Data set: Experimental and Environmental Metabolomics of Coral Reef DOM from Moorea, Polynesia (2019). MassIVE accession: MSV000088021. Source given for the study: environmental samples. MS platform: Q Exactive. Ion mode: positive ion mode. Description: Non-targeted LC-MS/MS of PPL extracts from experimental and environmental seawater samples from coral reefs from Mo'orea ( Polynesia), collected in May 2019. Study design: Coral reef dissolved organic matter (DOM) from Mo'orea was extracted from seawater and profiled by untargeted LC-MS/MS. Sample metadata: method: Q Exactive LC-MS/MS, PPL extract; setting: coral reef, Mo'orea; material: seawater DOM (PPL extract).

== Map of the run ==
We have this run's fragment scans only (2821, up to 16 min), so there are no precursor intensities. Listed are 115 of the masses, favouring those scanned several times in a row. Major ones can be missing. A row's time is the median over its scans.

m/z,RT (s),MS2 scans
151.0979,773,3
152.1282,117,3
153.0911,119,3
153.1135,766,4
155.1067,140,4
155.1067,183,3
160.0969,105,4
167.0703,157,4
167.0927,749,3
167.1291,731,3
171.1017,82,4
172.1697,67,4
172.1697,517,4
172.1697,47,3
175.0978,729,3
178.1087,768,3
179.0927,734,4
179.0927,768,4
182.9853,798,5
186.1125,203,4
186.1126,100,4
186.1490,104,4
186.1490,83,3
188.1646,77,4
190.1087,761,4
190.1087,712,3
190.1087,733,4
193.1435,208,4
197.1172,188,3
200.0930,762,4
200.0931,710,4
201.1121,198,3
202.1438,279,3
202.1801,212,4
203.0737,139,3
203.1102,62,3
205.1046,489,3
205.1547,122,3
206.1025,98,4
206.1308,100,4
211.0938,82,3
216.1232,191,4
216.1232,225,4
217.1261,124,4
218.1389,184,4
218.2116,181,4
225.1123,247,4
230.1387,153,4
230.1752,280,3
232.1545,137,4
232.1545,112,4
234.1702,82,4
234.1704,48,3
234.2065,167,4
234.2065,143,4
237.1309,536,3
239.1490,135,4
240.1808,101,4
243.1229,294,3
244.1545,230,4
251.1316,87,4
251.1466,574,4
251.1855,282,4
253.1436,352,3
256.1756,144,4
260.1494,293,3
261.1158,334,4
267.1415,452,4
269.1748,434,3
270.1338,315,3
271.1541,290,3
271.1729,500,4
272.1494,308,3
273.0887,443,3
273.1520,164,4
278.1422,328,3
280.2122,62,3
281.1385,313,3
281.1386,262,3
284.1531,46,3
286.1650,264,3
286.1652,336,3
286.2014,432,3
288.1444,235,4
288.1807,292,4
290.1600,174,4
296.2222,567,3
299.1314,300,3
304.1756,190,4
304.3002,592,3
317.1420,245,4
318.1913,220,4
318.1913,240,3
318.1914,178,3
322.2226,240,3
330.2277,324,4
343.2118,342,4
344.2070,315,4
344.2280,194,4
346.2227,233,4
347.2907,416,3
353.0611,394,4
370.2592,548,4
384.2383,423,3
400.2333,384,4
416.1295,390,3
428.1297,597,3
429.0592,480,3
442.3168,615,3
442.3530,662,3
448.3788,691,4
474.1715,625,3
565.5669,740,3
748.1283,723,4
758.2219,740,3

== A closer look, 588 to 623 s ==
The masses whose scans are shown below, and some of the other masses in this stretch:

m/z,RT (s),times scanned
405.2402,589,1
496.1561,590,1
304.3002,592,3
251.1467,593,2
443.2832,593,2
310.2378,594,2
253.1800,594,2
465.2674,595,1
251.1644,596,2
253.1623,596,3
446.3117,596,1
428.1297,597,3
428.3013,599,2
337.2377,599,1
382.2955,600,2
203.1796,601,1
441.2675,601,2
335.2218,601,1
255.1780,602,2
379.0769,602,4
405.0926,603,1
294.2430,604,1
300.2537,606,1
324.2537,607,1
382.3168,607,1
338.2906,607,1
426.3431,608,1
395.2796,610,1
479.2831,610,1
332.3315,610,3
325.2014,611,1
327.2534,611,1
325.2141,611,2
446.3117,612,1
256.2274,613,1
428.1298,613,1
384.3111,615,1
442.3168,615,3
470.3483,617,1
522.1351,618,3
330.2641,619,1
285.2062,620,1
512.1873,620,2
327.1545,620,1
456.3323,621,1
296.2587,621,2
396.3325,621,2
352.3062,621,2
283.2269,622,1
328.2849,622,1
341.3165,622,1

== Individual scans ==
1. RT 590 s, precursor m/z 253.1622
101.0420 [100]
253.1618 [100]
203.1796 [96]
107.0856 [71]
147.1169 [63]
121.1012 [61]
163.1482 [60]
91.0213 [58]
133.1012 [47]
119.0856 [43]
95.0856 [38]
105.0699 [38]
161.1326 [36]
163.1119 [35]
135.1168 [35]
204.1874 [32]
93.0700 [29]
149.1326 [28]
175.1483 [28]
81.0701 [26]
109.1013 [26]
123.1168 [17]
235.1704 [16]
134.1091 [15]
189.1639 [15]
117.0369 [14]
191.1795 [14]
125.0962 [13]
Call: Best ion formula, uncertain: C15H25OS+.
Assigned peaks: 81.0701: C6H9+; 91.0213: C3H7OS+; 93.0700: C7H9+; 95.0856: C7H11+; 101.0420: C5H9S+; 105.0699: C8H9+; 107.0856: C8H11+; 109.1013: C8H13+; 117.0369: C5H9OS+; 119.0856: C9H11+; 123.1168: C9H15+; 125.0962: C8H13O+; 134.1091: C10H14+•; 135.1168: C10H15+; 147.1169: C11H15+; 149.1326: C11H17+; 161.1326: C12H17+ (loss of C3H8OS); 163.1119: C11H15O+ (loss of C4H10S); 163.1482: C12H19+ (loss of C3H6OS); 175.1483: C13H19+ (loss of C2H6OS); 189.1639: C14H21+ (loss of CH4OS); 191.1795: C14H23+ (loss of CH2OS); 203.1796: C15H23+ (loss of H2OS); 204.1874: C15H24+•; 253.1618: C15H25OS+ (precursor)

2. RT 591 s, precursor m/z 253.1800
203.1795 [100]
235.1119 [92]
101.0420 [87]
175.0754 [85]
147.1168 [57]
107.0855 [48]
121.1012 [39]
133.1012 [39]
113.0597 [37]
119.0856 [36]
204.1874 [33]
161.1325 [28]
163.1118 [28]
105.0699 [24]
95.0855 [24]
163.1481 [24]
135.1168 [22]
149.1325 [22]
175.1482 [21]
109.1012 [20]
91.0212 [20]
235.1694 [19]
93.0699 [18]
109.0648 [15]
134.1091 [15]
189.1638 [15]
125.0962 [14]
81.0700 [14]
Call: Likely formula C15H24O3 ([M+H]+, ion C15H25O3+).
Assigned peaks: 81.0700: C6H9+; 93.0699: C7H9+; 95.0855: C7H11+; 105.0699: C8H9+; 107.0855: C8H11+; 109.0648: C7H9O+; 109.1012: C8H13+; 113.0597: C6H9O2+; 119.0856: C9H11+; 125.0962: C8H13O+; 134.1091: C10H14+•; 135.1168: C10H15+; 147.1168: C11H15+; 149.1325: C11H17+; 161.1325: C12H17+ (loss of C3H8O3); 163.1118: C11H15O+ (loss of C4H10O2); 163.1481: C12H19+ (loss of C3H6O3); 175.1482: C13H19+ (loss of C2H6O3); 189.1638: C14H21+ (loss of CH2O2 + H2O); 235.1694: C15H23O2+ (loss of H2O)

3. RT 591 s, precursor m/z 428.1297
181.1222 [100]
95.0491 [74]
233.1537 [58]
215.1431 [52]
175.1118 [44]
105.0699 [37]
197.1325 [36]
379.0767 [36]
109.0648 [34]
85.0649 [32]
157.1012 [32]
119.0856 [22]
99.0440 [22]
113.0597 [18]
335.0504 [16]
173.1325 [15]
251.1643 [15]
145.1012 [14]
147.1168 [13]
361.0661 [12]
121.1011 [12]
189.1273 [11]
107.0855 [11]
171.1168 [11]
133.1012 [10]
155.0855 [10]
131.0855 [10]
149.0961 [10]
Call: Low-mass fragments fit 173.1325 C13H17+, 171.1168 C13H15+, 157.1012 C12H13+, 155.0855 C12H11+, 147.1168 C11H15+, 145.1012 C11H13+, 131.0855 C10H11+, 119.0856 C9H11+, 113.0597 C6H9O2+, 109.0648 C7H9O+, 107.0855 C8H11+, 105.0699 C8H9+, 99.0440 C5H7O2+, 95.0491 C6H7O+, 85.0649 C5H9O+. Candidate ion formulas, none certain: C17H22N3O10+, score 0.46. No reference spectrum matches.

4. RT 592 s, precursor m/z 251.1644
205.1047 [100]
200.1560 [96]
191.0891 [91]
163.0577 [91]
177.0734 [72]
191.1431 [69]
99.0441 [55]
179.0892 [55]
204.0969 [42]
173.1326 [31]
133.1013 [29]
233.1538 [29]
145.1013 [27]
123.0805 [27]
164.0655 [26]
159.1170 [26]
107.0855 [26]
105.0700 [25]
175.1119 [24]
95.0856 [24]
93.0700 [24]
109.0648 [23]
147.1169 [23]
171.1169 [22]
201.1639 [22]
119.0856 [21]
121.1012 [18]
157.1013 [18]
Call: Likely formula C15H22O3 ([M+H]+, ion C15H23O3+).
Assigned peaks: 93.0700: C7H9+; 95.0856: C7H11+; 99.0441: C5H7O2+; 105.0700: C8H9+; 107.0855: C8H11+; 109.0648: C7H9O+; 119.0856: C9H11+; 145.1013: C11H13+; 147.1169: C11H15+; 157.1013: C12H13+; 159.1170: C12H15+ (loss of C3H8O3); 171.1169: C13H15+; 173.1326: C13H17+ (loss of C2H6O3); 175.1119: C12H15O+ (loss of C3H8O2); 191.1431: C13H19O+ (loss of C2H4O2); 233.1538: C15H21O2+ (loss of H2O)

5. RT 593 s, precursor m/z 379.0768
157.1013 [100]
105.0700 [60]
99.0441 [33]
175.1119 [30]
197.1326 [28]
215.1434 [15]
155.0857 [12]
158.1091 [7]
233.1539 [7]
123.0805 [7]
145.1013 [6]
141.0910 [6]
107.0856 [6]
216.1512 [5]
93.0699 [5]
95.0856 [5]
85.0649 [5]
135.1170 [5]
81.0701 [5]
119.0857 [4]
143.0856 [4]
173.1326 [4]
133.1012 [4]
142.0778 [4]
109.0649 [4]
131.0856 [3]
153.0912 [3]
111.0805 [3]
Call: Low-mass fragments fit 157.1013 C12H13+, 155.0857 C12H11+, 145.1013 C11H13+, 141.0910 C8H13O2+, 107.0856 C8H11+, 105.0700 C8H9+, 99.0441 C5H7O2+, 95.0856 C7H11+, 93.0699 C7H9+. Candidate ion formulas, none certain: C19H20ClO4S+, score 0.14; C16H15N2O9+, score 0.09. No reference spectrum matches.

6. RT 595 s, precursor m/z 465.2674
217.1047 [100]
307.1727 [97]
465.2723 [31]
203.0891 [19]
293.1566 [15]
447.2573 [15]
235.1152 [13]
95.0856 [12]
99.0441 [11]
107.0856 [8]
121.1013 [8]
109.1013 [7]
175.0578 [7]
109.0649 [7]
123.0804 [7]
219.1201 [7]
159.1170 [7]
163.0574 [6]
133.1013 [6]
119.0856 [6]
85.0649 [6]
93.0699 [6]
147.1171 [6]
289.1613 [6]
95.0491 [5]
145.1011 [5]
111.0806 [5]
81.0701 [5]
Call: Precursor loses H2O to 447.2573. Candidate ion formulas, none certain: C26H41O5S+, score 0.63. Under C26H41O5S+: assigned product ions: 447.2573 C26H39O4S+, 307.1727 C18H27O2S+, 293.1566 C17H25O2S+, 289.1613 C18H25OS+, 235.1152 C14H19OS+, 219.1201 C14H19S+, 217.1047 C14H17S+, 203.0891 C13H15S+, 175.0578 C11H11S+, 163.0574 C10H11S+, 159.1170 C12H15+, 147.1171 C11H15+, 145.1011 C11H13+, 119.0856 C9H11+, 111.0806 C7H11O+, 109.1013 C8H13+, 109.0649 C7H9O+, 107.0856 C8H11+, 99.0441 C5H7O2+, 95.0856 C7H11+, 95.0491 C6H7O+, 93.0699 C7H9+, 85.0649 C5H9O+, 81.0701 C6H9+. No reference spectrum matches.

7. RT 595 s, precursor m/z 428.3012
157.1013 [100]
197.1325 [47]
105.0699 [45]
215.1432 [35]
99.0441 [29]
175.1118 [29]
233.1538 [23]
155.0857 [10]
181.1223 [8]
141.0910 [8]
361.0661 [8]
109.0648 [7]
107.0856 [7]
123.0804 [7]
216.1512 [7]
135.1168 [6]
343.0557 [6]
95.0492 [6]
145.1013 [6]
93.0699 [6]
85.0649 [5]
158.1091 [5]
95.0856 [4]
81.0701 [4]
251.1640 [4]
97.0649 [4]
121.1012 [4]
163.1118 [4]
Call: Best ion formula, uncertain: C23H42NO6+.
Assigned peaks: 81.0701: C6H9+; 85.0649: C5H9O+; 93.0699: C7H9+; 95.0492: C6H7O+; 95.0856: C7H11+; 97.0649: C6H9O+; 99.0441: C5H7O2+; 105.0699: C8H9+; 107.0856: C8H11+; 109.0648: C7H9O+; 135.1168: C10H15+; 141.0910: C8H13O2+; 145.1013: C11H13+; 155.0857: C12H11+; 157.1013: C12H13+; 175.1118: C12H15O+; 181.1223: C11H17O2+; 197.1325: C15H17+; 215.1432: C15H19O+; 233.1538: C15H21O2+; 251.1640: C15H23O3+

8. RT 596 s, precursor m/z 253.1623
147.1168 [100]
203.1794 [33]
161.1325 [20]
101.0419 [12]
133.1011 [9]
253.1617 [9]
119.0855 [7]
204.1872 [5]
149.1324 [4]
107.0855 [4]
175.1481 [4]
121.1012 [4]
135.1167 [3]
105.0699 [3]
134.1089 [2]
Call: Best ion formula, uncertain: C15H25OS+.
Assigned peaks: 101.0419: C5H9S+; 107.0855: C8H11+; 119.0855: C9H11+; 147.1168: C11H15+; 149.1324: C11H17+; 161.1325: C12H17+ (loss of C3H8OS); 203.1794: C15H23+ (loss of H2OS); 253.1617: C15H25OS+ (precursor)

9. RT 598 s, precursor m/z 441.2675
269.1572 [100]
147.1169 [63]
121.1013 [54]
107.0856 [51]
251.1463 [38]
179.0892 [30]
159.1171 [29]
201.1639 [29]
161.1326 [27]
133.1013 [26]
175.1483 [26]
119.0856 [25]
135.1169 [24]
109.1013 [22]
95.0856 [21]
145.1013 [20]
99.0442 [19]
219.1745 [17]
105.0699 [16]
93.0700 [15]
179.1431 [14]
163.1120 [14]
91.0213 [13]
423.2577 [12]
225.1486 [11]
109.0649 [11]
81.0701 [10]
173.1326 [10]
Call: Precursor loses H2O to 423.2577. Candidate ion formulas, none certain: C24H41O5S+, score 0.52. Under C24H41O5S+: fragment formulas: 423.2577 C24H39O4S+, 269.1572 C15H25O2S+, 251.1463 C15H23OS+, 225.1486 C13H21O3+, 219.1745 C15H23O+, 201.1639 C15H21+, 179.1431 C12H19O+, 179.0892 C11H15S+, 175.1483 C13H19+, 173.1326 C13H17+, 163.1120 C11H15O+, 161.1326 C12H17+, 159.1171 C12H15+, 147.1169 C11H15+, 145.1013 C11H13+, 135.1169 C10H15+, 119.0856 C9H11+, 109.1013 C8H13+, 109.0649 C7H9O+, 107.0856 C8H11+, 105.0699 C8H9+, 99.0442 C5H7O2+, 95.0856 C7H11+, 93.0700 C7H9+, 91.0213 C3H7OS+, 81.0701 C6H9+. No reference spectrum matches.

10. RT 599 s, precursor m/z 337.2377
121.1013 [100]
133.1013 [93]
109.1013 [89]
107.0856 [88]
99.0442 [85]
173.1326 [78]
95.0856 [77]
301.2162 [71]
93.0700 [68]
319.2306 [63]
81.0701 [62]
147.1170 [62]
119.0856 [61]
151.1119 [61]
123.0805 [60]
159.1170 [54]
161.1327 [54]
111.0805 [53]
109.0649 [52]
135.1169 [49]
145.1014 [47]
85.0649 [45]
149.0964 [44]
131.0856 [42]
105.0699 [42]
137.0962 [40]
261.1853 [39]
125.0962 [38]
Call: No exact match. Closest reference: FA 18:2;O3 ([M+H-2H2O]+ 293.2111), shifted by +44.0262 (+C2H4O). Ion formula C20H33O4+. The scaffold is a hypothesis.
Assigned peaks: 81.0701: C6H9+; 93.0700: C7H9+; 95.0856: C7H11+; 99.0442: C5H7O2+; 105.0699: C8H9+; 107.0856: C8H11+; 109.0649: C7H9O+; 109.1013: C8H13+; 111.0805: C7H11O+; 119.0856: C9H11+; 125.0962: C8H13O+; 131.0856: C10H11+; 135.1169: C10H15+; 137.0962: C9H13O+; 145.1014: C11H13+; 147.1170: C11H15+; 151.1119: C10H15O+; 159.1170: C12H15+; 161.1327: C12H17+; 173.1326: C13H17+; 301.2162: C20H29O2+ (loss of 2 H2O)

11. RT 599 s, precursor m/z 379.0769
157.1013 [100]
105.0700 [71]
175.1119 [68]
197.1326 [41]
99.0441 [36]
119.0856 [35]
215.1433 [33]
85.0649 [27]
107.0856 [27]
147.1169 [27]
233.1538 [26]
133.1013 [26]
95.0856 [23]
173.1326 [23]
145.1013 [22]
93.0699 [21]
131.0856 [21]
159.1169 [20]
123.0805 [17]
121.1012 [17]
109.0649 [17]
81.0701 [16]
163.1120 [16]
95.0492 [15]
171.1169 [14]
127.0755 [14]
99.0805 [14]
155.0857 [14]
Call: Low-mass fragments fit 173.1326 C13H17+, 171.1169 C13H15+, 163.1120 C11H15O+, 159.1169 C12H15+, 157.1013 C12H13+, 155.0857 C12H11+, 147.1169 C11H15+, 145.1013 C11H13+, 131.0856 C10H11+, 127.0755 C7H11O2+, 119.0856 C9H11+, 109.0649 C7H9O+, 107.0856 C8H11+, 105.0700 C8H9+, 99.0805 C6H11O+, 99.0441 C5H7O2+, 95.0856 C7H11+, 95.0492 C6H7O+, 93.0699 C7H9+, 85.0649 C5H9O+, 81.0701 C6H9+. Candidate ion formulas, none certain: C16H20BrN4O2+, score 0.30; C19H20ClO4S+, score 0.11. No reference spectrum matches.

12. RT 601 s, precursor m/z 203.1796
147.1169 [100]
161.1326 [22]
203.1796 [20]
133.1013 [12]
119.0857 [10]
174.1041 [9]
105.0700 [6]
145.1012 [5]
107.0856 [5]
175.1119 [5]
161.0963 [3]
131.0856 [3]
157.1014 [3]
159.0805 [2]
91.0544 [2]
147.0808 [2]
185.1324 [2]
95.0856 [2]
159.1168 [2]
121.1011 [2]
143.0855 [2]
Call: The ion is C15H23+.
Assigned peaks: 105.0700: C8H9+ (loss of C7H14); 107.0856: C8H11+ (loss of C7H12); 119.0857: C9H11+ (loss of C6H12); 145.1012: C11H13+ (loss of C4H10); 147.1169: C11H15+ (loss of C4H8); 161.1326: C12H17+ (loss of C3H6); 203.1796: C15H23+ (precursor)

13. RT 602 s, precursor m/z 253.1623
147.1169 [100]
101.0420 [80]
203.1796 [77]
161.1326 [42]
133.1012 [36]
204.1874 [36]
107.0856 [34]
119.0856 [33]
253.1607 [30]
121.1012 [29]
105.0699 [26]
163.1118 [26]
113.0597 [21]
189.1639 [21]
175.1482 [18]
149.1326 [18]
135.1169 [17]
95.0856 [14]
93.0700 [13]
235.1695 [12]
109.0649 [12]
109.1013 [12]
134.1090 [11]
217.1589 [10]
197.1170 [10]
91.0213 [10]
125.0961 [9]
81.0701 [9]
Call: Best ion formula, uncertain: C15H25OS+.
Assigned peaks: 81.0701: C6H9+; 91.0213: C3H7OS+; 93.0700: C7H9+; 95.0856: C7H11+; 101.0420: C5H9S+; 105.0699: C8H9+; 107.0856: C8H11+; 109.0649: C7H9O+; 109.1013: C8H13+; 119.0856: C9H11+; 125.0961: C8H13O+; 134.1090: C10H14+•; 135.1169: C10H15+; 147.1169: C11H15+; 149.1326: C11H17+; 161.1326: C12H17+ (loss of C3H8OS); 163.1118: C11H15O+ (loss of C4H10S); 175.1482: C13H19+ (loss of C2H6OS); 189.1639: C14H21+ (loss of CH4OS); 203.1796: C15H23+ (loss of H2OS); 204.1874: C15H24+•; 217.1589: C15H21O+; 253.1607: C15H25OS+ (precursor)

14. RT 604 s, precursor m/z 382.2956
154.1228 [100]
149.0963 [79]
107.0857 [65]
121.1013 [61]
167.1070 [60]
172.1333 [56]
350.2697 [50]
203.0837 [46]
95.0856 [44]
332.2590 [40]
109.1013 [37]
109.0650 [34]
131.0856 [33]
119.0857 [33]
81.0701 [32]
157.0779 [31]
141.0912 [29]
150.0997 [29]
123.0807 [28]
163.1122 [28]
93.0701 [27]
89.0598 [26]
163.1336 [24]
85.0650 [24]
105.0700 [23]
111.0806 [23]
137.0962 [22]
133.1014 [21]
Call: The ion is C22H40NO4+. A better scan would help confirm this.
Assigned peaks: 81.0701: C6H9+; 85.0650: C5H9O+; 93.0701: C7H9+; 95.0856: C7H11+; 105.0700: C8H9+; 107.0857: C8H11+; 109.0650: C7H9O+; 109.1013: C8H13+; 111.0806: C7H11O+; 119.0857: C9H11+; 131.0856: C10H11+; 137.0962: C9H13O+; 141.0912: C8H13O2+; 154.1228: C9H16NO+; 163.1122: C11H15O+; 163.1336: C8H19O3+; 167.1070: C10H15O2+; 172.1333: C9H18NO2+; 332.2590: C21H34NO2+; 350.2697: C21H36NO3+ (loss of CH4O)

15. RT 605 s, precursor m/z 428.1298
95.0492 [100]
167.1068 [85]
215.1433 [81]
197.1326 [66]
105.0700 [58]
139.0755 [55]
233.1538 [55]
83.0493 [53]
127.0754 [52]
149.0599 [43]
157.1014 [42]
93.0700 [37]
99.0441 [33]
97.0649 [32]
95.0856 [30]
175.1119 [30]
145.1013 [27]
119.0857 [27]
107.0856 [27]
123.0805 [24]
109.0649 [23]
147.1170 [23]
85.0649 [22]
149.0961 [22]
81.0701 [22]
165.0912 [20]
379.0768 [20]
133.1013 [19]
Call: Candidate ion formulas, none certain: C17H22N3O10+, score 0.77; C26H19FNO4+, score 0.17. If right, neutral C17H21N3O10, [M+H]+. Under C17H22N3O10+: assigned ions: 379.0768 C16H15N2O9+, 233.1538 C15H21O2+, 215.1433 C15H19O+, 197.1326 C15H17+, 175.1119 C12H15O+, 167.1068 C10H15O2+, 165.0912 C10H13O2+, 157.1014 C12H13+, 149.0599 C9H9O2+, 147.1170 C11H15+, 145.1013 C11H13+, 139.0755 C8H11O2+, 127.0754 C7H11O2+, 119.0857 C9H11+, 109.0649 C7H9O+, 107.0856 C8H11+, 105.0700 C8H9+, 99.0441 C5H7O2+, 97.0649 C6H9O+, 95.0856 C7H11+, 95.0492 C6H7O+, 93.0700 C7H9+, 85.0649 C5H9O+, 83.0493 C5H7O+, 81.0701 C6H9+. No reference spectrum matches.

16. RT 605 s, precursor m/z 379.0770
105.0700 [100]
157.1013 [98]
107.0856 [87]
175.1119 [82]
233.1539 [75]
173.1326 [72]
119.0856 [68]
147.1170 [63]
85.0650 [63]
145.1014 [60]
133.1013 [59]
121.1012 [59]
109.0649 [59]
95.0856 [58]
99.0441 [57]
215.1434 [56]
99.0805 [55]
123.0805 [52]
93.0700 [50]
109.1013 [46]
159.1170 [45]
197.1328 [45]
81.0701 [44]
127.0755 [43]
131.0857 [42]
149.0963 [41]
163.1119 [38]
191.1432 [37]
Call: Low-mass fragments fit 173.1326 C13H17+, 163.1119 C11H15O+, 159.1170 C12H15+, 157.1013 C12H13+, 147.1170 C11H15+, 145.1014 C11H13+, 131.0857 C10H11+, 127.0755 C7H11O2+, 119.0856 C9H11+, 109.1013 C8H13+, 109.0649 C7H9O+, 107.0856 C8H11+, 105.0700 C8H9+, 99.0805 C6H11O+, 99.0441 C5H7O2+, 95.0856 C7H11+, 93.0700 C7H9+, 85.0650 C5H9O+, 81.0701 C6H9+. Candidate ion formulas, none certain: C16H20BrN4O2+, score 0.30; C19H20ClO4S+, score 0.12. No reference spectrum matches.

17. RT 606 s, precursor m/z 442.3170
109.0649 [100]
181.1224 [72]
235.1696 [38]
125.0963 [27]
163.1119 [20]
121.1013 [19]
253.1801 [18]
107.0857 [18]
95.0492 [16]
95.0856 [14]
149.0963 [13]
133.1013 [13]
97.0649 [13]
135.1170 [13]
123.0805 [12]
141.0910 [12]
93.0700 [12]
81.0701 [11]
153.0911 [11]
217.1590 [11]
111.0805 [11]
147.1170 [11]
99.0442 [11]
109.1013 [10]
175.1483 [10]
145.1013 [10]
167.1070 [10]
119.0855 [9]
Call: Likely formula C24H40O6 ([M+NH4]+, ion C24H44NO6+).
Assigned peaks: 81.0701: C6H9+; 93.0700: C7H9+; 95.0492: C6H7O+; 95.0856: C7H11+; 97.0649: C6H9O+; 99.0442: C5H7O2+; 107.0857: C8H11+; 109.0649: C7H9O+; 109.1013: C8H13+; 111.0805: C7H11O+; 119.0855: C9H11+; 125.0963: C8H13O+; 135.1170: C10H15+; 141.0910: C8H13O2+; 145.1013: C11H13+; 147.1170: C11H15+; 153.0911: C9H13O2+; 163.1119: C11H15O+; 167.1070: C10H15O2+; 175.1483: C13H19+; 181.1224: C11H17O2+; 217.1590: C15H21O+; 235.1696: C15H23O2+; 253.1801: C15H25O3+

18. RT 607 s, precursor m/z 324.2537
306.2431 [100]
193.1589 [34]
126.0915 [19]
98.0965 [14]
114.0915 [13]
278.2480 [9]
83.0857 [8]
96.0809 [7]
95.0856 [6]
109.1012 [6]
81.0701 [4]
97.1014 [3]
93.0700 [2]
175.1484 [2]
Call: The ion is C19H34NO3+.
Assigned peaks: 81.0701: C6H9+; 83.0857: C6H11+; 95.0856: C7H11+; 96.0809: C6H10N+; 98.0965: C6H12N+; 109.1012: C8H13+; 114.0915: C6H12NO+; 126.0915: C7H12NO+; 193.1589: C13H21O+; 278.2480: C18H32NO+ (loss of CH2O2); 306.2431: C19H32NO2+ (loss of H2O)

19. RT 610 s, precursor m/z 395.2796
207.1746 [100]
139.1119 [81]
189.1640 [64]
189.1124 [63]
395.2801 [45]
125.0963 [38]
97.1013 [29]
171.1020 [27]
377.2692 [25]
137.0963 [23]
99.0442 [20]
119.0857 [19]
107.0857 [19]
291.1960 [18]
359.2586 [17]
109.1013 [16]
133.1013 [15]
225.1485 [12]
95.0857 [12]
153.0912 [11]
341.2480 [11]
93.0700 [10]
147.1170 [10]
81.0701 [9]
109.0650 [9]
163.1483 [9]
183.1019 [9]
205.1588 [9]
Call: The ion is C23H39O5+.
Assigned peaks: 81.0701: C6H9+; 93.0700: C7H9+; 95.0857: C7H11+; 97.1013: C7H13+; 99.0442: C5H7O2+; 107.0857: C8H11+; 109.0650: C7H9O+; 109.1013: C8H13+; 119.0857: C9H11+; 125.0963: C8H13O+; 137.0963: C9H13O+; 139.1119: C9H15O+; 147.1170: C11H15+; 153.0912: C9H13O2+; 163.1483: C12H19+; 171.1020: C9H15O3+; 183.1019: C10H15O3+; 189.1124: C9H17O4+; 189.1640: C14H21+; 205.1588: C14H21O+; 207.1746: C14H23O+; 225.1485: C13H21O3+; 291.1960: C18H27O3+; 341.2480: C23H33O2+ (loss of 3 H2O); 359.2586: C23H35O3+ (loss of 2 H2O); 377.2692: C23H37O4+ (loss of H2O); 395.2801: C23H39O5+ (precursor)

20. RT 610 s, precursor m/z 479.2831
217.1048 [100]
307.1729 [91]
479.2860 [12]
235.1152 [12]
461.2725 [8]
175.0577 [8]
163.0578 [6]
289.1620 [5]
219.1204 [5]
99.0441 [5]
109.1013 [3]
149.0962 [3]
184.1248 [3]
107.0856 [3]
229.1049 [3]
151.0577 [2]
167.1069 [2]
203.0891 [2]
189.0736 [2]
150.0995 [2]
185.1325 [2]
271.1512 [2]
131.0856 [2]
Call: Best ion formula, uncertain: C27H43O5S+.
Assigned peaks: 99.0441: C5H7O2+; 163.0578: C10H11S+; 175.0577: C11H11S+; 217.1048: C14H17S+; 219.1204: C14H19S+; 235.1152: C14H19OS+; 289.1620: C18H25OS+; 307.1729: C18H27O2S+; 461.2725: C27H41O4S+ (loss of H2O); 479.2860: C27H43O5S+ (precursor)

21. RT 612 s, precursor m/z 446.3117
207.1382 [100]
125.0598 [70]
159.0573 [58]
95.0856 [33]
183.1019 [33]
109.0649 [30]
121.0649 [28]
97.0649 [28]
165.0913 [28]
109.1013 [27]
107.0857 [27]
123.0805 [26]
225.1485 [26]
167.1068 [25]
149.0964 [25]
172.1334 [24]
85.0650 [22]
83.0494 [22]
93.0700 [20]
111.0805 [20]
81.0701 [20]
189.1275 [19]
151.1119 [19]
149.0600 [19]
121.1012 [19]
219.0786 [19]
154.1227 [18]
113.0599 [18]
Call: The ion is C23H44NO7+.
Assigned peaks: 81.0701: C6H9+; 83.0494: C5H7O+; 85.0650: C5H9O+; 93.0700: C7H9+; 95.0856: C7H11+; 97.0649: C6H9O+; 107.0857: C8H11+; 109.0649: C7H9O+; 109.1013: C8H13+; 111.0805: C7H11O+; 113.0599: C6H9O2+; 121.0649: C8H9O+; 125.0598: C7H9O2+; 149.0600: C9H9O2+; 151.1119: C10H15O+; 154.1227: C9H16NO+; 165.0913: C10H13O2+; 167.1068: C10H15O2+; 172.1334: C9H18NO2+; 183.1019: C10H15O3+; 189.1275: C13H17O+; 207.1382: C13H19O2+; 225.1485: C13H21O3+

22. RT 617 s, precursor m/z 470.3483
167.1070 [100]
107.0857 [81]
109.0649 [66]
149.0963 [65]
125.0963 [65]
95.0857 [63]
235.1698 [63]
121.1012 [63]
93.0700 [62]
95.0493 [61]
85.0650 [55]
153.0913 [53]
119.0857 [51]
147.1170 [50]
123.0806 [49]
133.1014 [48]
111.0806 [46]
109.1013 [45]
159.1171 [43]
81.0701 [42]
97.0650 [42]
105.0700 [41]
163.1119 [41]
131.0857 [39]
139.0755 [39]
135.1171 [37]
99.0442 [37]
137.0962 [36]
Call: Likely formula C26H44O6 ([M+NH4]+, ion C26H48NO6+).
Assigned peaks: 81.0701: C6H9+; 85.0650: C5H9O+; 93.0700: C7H9+; 95.0493: C6H7O+; 95.0857: C7H11+; 97.0650: C6H9O+; 99.0442: C5H7O2+; 105.0700: C8H9+; 107.0857: C8H11+; 109.0649: C7H9O+; 109.1013: C8H13+; 111.0806: C7H11O+; 119.0857: C9H11+; 125.0963: C8H13O+; 131.0857: C10H11+; 135.1171: C10H15+; 137.0962: C9H13O+; 139.0755: C8H11O2+; 147.1170: C11H15+; 153.0913: C9H13O2+; 159.1171: C12H15+; 163.1119: C11H15O+; 167.1070: C10H15O2+; 235.1698: C15H23O2+

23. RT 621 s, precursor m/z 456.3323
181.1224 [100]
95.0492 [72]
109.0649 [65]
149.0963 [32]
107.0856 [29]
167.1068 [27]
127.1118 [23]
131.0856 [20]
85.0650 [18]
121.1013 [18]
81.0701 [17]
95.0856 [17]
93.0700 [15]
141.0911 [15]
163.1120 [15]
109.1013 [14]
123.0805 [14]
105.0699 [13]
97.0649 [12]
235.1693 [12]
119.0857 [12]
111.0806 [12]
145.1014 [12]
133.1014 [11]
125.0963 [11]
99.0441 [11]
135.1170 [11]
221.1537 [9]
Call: The ion is C25H46NO6+.
Assigned peaks: 81.0701: C6H9+; 85.0650: C5H9O+; 93.0700: C7H9+; 95.0492: C6H7O+; 95.0856: C7H11+; 97.0649: C6H9O+; 99.0441: C5H7O2+; 105.0699: C8H9+; 107.0856: C8H11+; 109.0649: C7H9O+; 109.1013: C8H13+; 111.0806: C7H11O+; 119.0857: C9H11+; 125.0963: C8H13O+; 127.1118: C8H15O+; 131.0856: C10H11+; 135.1170: C10H15+; 141.0911: C8H13O2+; 145.1014: C11H13+; 163.1120: C11H15O+; 167.1068: C10H15O2+; 181.1224: C11H17O2+; 221.1537: C14H21O2+; 235.1693: C15H23O2+

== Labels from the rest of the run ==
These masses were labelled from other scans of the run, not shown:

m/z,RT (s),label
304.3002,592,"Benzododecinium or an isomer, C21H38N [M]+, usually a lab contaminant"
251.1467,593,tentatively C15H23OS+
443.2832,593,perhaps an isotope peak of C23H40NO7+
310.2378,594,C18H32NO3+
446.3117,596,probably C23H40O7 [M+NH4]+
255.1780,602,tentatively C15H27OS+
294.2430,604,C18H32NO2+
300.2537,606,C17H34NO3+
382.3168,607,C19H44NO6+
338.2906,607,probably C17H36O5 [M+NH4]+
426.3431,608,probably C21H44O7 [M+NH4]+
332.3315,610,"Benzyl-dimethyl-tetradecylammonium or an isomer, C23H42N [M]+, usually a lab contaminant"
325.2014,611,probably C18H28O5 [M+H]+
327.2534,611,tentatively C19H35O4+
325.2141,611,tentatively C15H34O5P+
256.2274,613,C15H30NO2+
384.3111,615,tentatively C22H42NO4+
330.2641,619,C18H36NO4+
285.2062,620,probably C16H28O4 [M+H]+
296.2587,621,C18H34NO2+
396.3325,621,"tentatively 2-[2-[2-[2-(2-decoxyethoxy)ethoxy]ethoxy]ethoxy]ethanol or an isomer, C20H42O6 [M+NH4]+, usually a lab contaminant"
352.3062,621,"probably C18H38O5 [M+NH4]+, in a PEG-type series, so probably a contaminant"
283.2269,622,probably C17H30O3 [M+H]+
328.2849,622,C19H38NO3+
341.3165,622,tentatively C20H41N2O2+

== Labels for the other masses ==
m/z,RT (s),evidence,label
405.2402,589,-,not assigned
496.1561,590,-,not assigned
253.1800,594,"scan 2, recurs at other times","probably C15H24O3 [M+H]+ (perhaps background, or a peak's tail)"
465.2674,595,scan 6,not assigned
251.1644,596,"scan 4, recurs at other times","probably C15H22O3 [M+H]+ (perhaps background, or a peak's tail)"
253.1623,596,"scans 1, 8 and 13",tentatively C15H25OS+
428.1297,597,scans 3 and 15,not assigned
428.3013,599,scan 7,tentatively C23H42NO6+
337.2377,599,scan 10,C20H33O4+
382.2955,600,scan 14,probably C22H40NO4+
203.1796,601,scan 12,C15H23+
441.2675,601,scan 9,not assigned
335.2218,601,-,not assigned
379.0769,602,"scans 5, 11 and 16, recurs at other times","not assigned (perhaps background, or a peak's tail)"
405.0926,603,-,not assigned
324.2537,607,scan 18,C19H34NO3+
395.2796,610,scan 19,C23H39O5+
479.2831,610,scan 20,tentatively C27H43O5S+
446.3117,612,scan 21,C23H44NO7+
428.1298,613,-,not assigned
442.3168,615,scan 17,probably C24H40O6 [M+NH4]+
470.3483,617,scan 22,probably C26H44O6 [M+NH4]+
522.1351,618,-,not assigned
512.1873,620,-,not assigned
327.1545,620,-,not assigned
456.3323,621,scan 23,C25H46NO6+